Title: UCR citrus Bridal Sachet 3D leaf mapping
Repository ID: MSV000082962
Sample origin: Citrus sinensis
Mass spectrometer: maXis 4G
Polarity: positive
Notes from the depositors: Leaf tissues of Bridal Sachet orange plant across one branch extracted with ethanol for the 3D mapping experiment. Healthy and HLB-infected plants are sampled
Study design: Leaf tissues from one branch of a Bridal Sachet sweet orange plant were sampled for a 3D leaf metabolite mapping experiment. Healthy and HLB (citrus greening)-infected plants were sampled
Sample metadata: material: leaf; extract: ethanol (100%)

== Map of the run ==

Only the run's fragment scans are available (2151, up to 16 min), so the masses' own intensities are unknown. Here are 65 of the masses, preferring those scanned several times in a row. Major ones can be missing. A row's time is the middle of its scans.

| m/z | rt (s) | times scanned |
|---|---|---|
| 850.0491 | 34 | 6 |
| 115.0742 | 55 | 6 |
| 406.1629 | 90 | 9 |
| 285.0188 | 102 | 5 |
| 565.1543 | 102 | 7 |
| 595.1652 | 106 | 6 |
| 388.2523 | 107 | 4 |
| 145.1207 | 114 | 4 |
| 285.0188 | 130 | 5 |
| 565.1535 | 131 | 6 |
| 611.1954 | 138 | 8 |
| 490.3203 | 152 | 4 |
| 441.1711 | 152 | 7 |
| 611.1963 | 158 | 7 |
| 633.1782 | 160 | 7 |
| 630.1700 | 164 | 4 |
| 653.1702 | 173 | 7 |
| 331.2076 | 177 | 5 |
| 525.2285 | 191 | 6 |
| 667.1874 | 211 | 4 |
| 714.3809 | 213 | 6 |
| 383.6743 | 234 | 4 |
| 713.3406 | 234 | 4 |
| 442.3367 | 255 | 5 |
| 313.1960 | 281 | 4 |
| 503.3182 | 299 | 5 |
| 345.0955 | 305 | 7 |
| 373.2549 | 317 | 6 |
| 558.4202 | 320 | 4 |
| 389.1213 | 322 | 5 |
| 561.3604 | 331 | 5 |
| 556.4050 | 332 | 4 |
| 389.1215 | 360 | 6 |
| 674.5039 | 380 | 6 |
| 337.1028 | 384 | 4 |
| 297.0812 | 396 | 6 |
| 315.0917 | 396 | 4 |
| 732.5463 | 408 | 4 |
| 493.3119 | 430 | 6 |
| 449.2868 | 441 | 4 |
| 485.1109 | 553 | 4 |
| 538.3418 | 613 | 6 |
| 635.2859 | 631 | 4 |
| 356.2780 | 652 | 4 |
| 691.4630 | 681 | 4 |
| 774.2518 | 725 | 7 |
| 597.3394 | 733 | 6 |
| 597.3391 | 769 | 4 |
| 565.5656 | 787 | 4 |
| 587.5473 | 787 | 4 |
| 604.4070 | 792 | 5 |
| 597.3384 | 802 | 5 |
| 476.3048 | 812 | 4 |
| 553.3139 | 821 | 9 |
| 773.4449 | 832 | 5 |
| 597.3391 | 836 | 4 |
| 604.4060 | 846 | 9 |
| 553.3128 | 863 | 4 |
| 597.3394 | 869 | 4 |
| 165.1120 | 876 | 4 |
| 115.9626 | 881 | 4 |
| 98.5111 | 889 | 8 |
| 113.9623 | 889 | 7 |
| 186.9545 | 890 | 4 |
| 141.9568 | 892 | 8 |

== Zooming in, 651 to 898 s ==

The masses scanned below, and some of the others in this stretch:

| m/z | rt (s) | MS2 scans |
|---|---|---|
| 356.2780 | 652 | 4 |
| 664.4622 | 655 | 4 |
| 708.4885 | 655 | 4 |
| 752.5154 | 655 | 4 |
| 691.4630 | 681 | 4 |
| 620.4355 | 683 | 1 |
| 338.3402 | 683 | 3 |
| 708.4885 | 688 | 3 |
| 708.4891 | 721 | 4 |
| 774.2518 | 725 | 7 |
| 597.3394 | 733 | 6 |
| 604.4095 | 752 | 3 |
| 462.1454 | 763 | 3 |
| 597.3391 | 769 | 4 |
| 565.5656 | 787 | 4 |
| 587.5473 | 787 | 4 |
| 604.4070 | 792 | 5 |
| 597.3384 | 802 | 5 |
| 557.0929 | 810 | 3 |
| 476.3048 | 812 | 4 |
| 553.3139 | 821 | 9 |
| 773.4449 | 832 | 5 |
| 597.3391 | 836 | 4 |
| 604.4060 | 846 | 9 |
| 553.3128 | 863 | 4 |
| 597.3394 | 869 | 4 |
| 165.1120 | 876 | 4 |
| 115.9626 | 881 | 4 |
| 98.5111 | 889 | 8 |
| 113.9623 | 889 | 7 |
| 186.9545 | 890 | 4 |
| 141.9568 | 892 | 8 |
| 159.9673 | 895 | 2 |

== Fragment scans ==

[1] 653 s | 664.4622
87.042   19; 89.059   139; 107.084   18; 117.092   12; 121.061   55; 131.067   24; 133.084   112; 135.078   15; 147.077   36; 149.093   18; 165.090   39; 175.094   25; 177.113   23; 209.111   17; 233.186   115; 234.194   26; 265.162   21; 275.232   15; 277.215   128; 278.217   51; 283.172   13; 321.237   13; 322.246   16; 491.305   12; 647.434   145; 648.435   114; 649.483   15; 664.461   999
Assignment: The ion is C34H66NO11+. Confidence 0.99. Likely class: Benzene and substituted derivatives.
Peaks:
- m/z 664.461 C34H66NO11+ (precursor)
- m/z 648.435 C33H62NO11+ loss of CH4
- m/z 647.434 C34H63O11+ loss of NH3
- m/z 283.172 C12H27O7+
- m/z 277.215 C18H29O2+
- m/z 265.162 C12H25O6+
- m/z 165.090 C10H13O2+
- m/z 133.084 C6H13O3+
- m/z 117.092 C6H13O2+
- m/z 107.084 C8H11+
- m/z 89.059 C4H9O2+

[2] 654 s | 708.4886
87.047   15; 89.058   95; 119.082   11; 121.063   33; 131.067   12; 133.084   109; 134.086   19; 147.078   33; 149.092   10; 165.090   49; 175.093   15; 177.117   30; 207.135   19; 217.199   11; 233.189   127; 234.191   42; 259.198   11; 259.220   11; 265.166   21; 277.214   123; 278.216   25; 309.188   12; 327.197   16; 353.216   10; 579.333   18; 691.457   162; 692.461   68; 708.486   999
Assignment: The ion is C36H70NO12+. Confidence 0.98.
Peaks:
- m/z 708.486 C36H70NO12+ (precursor)
- m/z 691.457 C36H67O12+ loss of NH3
- m/z 579.333 C28H51O12+
- m/z 353.216 C16H33O8+
- m/z 309.188 C14H29O7+
- m/z 277.214 C18H29O2+
- m/z 233.189 C16H25O+
- m/z 207.135 C13H19O2+
- m/z 165.090 C10H13O2+
- m/z 121.063 C8H9O+
- m/z 89.058 C4H9O2+

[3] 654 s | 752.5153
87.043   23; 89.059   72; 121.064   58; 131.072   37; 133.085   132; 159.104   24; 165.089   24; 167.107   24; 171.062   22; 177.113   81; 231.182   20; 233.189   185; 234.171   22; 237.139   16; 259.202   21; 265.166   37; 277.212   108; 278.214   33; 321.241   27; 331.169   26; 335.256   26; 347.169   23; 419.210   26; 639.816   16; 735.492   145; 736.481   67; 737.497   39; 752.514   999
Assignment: The ion is C38H74NO13+. Confidence 0.99.
Peaks:
- m/z 752.514 C38H74NO13+ (precursor)
- m/z 736.481 C37H70NO13+ loss of CH4
- m/z 735.492 C38H71O13+ loss of NH3
- m/z 419.210 C16H35O12+
- m/z 347.169 C16H27O8+
- m/z 335.256 C21H35O3+
- m/z 331.169 C23H23O2+
- m/z 321.241 C20H33O3+
- m/z 233.189 C16H25O+
- m/z 177.113 C8H17O4+
- m/z 167.107 C10H15O2+
- m/z 133.085 C6H13O3+
- m/z 121.064 C8H9O+
- m/z 89.059 C4H9O2+
- m/z 87.043 C4H7O2+

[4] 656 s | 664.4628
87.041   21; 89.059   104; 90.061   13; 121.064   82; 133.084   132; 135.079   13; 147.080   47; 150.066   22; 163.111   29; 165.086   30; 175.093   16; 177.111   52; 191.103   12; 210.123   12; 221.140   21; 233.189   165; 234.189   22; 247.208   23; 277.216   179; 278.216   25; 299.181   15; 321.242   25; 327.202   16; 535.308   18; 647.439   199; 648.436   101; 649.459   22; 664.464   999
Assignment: The ion is C34H66NO11+. Confidence 0.99. Likely class: Benzene and substituted derivatives.
Peaks:
- m/z 648.436 C33H62NO11+ loss of CH4
- m/z 647.439 C34H63O11+ loss of NH3
- m/z 535.308 C26H47O11+
- m/z 327.202 C14H31O8+
- m/z 321.242 C20H33O3+
- m/z 299.181 C23H23+
- m/z 277.216 C18H29O2+
- m/z 233.189 C16H25O+
- m/z 177.111 C8H17O4+
- m/z 163.111 C11H15O+
- m/z 147.080 C10H11O+
- m/z 135.079 C9H11O+
- m/z 133.084 C6H13O3+
- m/z 121.064 C8H9O+
- m/z 89.059 C4H9O2+

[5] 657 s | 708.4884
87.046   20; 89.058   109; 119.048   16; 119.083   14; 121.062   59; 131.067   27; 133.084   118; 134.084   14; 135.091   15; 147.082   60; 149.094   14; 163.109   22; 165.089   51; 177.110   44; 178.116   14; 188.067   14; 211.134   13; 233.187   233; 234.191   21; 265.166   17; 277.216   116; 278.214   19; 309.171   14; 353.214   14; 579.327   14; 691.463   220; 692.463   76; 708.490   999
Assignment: C36H70NO12+; most likely C36H66O12 as [M+NH4]+. No structure assigned. Confidence 0.94.
Peaks:
- m/z 708.490 C36H70NO12+ (precursor)
- m/z 691.463 C36H67O12+ loss of NH3
- m/z 353.214 C16H33O8+
- m/z 277.216 C18H29O2+
- m/z 233.187 C16H25O+
- m/z 165.089 C10H13O2+
- m/z 133.084 C6H13O3+
- m/z 119.048 C8H7O+
- m/z 89.058 C4H9O2+
Chance of each structure for C36H66O12 [M+NH4]+:
- Octoxynol-11, CC(C)(C)CC(C)(C)c1ccc(OCCOCCOCCOCCOCCOCCOCCOCCOCCOCCOCCO)cc1 0.51
- CCCCCCCCc1ccc(OCCOCCOCCOCCOCCOCCOCCOCCOCCOCCOCCO)cc1 0.11
- something else 0.38

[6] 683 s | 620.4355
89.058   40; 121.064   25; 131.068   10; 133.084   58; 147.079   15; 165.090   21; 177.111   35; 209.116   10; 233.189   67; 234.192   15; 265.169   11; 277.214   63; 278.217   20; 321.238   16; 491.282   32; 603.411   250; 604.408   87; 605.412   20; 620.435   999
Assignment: The ion is C32H62NO10+. Confidence 0.99. Likely class: Benzene and substituted derivatives.
Peaks:
- m/z 620.435 C32H62NO10+ (precursor)
- m/z 604.408 C31H58NO10+ loss of CH4
- m/z 603.411 C32H59O10+ loss of NH3
- m/z 491.282 C24H43O10+
- m/z 321.238 C20H33O3+
- m/z 277.214 C18H29O2+
- m/z 233.189 C16H25O+
- m/z 177.111 C8H17O4+
- m/z 165.090 C10H13O2+
- m/z 147.079 C10H11O+
- m/z 133.084 C6H13O3+
- m/z 121.064 C8H9O+
- m/z 89.058 C4H9O2+

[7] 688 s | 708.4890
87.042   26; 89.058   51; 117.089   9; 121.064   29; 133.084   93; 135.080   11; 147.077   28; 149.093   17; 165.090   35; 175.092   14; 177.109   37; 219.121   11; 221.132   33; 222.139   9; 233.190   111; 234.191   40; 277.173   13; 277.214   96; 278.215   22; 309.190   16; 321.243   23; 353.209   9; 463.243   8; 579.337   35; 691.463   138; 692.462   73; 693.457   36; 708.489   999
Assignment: The ion is C36H70NO12+. Confidence 0.98.
Peaks:
- m/z 708.489 C36H70NO12+ (precursor)
- m/z 692.462 C35H66NO12+ loss of CH4
- m/z 691.463 C36H67O12+ loss of NH3
- m/z 579.337 C28H51O12+
- m/z 353.209 C23H29O3+
- m/z 321.243 C20H33O3+
- m/z 309.190 C14H29O7+
- m/z 277.214 C18H29O2+
- m/z 233.190 C16H25O+
- m/z 221.132 C17H17+
- m/z 219.121 C10H19O5+
- m/z 165.090 C10H13O2+
- m/z 135.080 C9H11O+
- m/z 121.064 C8H9O+
- m/z 117.089 C6H13O2+

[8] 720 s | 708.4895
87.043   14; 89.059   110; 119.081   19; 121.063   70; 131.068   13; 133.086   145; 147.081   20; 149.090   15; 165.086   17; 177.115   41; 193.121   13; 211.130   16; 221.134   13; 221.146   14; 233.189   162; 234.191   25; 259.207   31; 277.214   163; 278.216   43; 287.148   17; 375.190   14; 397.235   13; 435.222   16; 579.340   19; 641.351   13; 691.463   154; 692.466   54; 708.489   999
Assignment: The ion is C36H70NO12+. Confidence 0.98.
Peaks:
- m/z 708.489 C36H70NO12+ (precursor)
- m/z 691.463 C36H67O12+ loss of NH3
- m/z 579.340 C28H51O12+
- m/z 435.222 C20H35O10+
- m/z 287.148 C14H23O6+
- m/z 277.214 C18H29O2+
- m/z 259.207 C18H27O+
- m/z 233.189 C16H25O+
- m/z 211.130 C12H19O3+
- m/z 193.121 C12H17O2+
- m/z 147.081 C10H11O+
- m/z 133.086 C6H13O3+
- m/z 121.063 C8H9O+
- m/z 89.059 C4H9O2+
- m/z 87.043 C4H7O2+

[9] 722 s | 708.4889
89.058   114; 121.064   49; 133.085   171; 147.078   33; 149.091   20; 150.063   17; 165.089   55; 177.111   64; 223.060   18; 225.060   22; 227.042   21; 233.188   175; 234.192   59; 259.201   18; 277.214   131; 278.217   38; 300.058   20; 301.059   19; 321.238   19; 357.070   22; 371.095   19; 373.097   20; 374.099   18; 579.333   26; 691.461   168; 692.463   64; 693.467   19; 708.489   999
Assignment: C36H70NO12+; most likely C36H66O12 as [M+NH4]+. No structure assigned. Confidence 0.95.
Peaks:
- m/z 708.489 C36H70NO12+ (precursor)
- m/z 691.461 C36H67O12+ loss of NH3
- m/z 579.333 C28H51O12+
- m/z 321.238 C20H33O3+
- m/z 277.214 C18H29O2+
- m/z 233.188 C16H25O+
- m/z 225.060 C7H13O8+
- m/z 223.060 C11H11O5+
- m/z 177.111 C8H17O4+
- m/z 165.089 C10H13O2+
- m/z 147.078 C10H11O+
- m/z 133.085 C6H13O3+
- m/z 121.064 C8H9O+
- m/z 89.058 C4H9O2+
Chance of each structure for C36H66O12 [M+NH4]+:
- Octoxynol-11, CC(C)(C)CC(C)(C)c1ccc(OCCOCCOCCOCCOCCOCCOCCOCCOCCOCCOCCO)cc1 0.51
- CCCCCCCCc1ccc(OCCOCCOCCOCCOCCOCCOCCOCCOCCOCCOCCO)cc1 0.11
- something else 0.38

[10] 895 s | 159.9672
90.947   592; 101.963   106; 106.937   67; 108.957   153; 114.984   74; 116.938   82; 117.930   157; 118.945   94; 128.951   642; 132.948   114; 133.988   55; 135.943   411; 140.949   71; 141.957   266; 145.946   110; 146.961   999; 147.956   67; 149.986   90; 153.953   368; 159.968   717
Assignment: Reads as inorganic or metal-containing ion. Confidence 0.80.

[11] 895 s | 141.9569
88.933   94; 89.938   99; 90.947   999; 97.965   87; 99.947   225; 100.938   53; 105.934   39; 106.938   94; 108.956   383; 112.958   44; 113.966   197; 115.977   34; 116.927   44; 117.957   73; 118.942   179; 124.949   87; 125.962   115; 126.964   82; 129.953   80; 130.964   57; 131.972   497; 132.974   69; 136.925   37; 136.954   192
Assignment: Reads as inorganic or metal-containing ion. Confidence 0.80.

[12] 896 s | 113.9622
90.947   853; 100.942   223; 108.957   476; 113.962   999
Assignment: Reads as inorganic or metal-containing ion. This scan alone may not settle the call. Confidence 0.65.

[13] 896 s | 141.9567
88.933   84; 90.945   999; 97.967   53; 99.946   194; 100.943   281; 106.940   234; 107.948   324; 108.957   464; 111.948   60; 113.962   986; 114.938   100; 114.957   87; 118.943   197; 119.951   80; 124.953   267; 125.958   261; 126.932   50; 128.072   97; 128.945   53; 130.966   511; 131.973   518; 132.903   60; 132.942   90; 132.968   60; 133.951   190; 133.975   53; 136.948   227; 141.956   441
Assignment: Reads as inorganic or metal-containing ion. Confidence 0.80.

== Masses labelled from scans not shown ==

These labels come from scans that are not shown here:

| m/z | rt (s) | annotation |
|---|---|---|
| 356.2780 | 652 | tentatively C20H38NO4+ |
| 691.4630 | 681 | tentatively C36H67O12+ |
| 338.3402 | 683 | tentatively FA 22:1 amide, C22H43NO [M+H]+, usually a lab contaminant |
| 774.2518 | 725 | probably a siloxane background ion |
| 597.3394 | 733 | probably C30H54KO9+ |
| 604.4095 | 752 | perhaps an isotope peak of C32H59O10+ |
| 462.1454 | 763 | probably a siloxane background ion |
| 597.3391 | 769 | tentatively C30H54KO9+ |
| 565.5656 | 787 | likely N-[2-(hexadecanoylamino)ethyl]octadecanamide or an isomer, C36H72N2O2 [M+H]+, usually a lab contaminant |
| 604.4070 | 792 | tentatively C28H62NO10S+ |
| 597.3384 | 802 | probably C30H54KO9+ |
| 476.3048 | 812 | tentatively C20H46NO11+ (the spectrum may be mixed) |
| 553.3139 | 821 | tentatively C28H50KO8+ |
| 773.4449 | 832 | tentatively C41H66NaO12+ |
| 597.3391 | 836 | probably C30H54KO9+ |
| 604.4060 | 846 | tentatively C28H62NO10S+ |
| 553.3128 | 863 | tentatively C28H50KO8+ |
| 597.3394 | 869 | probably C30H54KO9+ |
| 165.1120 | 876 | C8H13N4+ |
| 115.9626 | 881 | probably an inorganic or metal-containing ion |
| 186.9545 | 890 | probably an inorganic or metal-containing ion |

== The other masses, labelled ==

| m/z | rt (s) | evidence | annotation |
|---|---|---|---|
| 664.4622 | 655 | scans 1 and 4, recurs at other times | C34H66NO11+ (perhaps background, or a peak's tail) |
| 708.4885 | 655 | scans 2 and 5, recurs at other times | probably C36H66O12 [M+NH4]+ (perhaps background, or a peak's tail) |
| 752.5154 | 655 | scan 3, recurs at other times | C38H74NO13+ (perhaps background, or a peak's tail) |
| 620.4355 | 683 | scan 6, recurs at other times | C32H62NO10+ (perhaps background, or a peak's tail) |
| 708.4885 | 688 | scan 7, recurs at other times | C36H70NO12+ (perhaps background, or a peak's tail) |
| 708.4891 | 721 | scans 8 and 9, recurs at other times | probably C36H66O12 [M+NH4]+ (perhaps background, or a peak's tail) |
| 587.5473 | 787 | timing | probably [M+Na]+ of the molecule that gives 565.5656 (likely N-[2-(hexadecanoylamino)ethyl]octadecanamide or an isomer), usually a lab contaminant |
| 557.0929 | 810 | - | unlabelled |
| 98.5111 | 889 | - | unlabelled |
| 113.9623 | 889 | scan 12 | probably an inorganic or metal-containing ion |
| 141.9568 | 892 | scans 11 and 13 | probably an inorganic or metal-containing ion |
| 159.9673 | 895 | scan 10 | probably an inorganic or metal-containing ion |

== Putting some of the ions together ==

- At 787 s, 2 masses probably come from one molecule, likely N-[2-(hexadecanoylamino)ethyl]octadecanamide or an isomer (C36H72N2O2), usually a lab contaminant: 565.5656 [M+H]+ and 587.5473 [M+Na]+.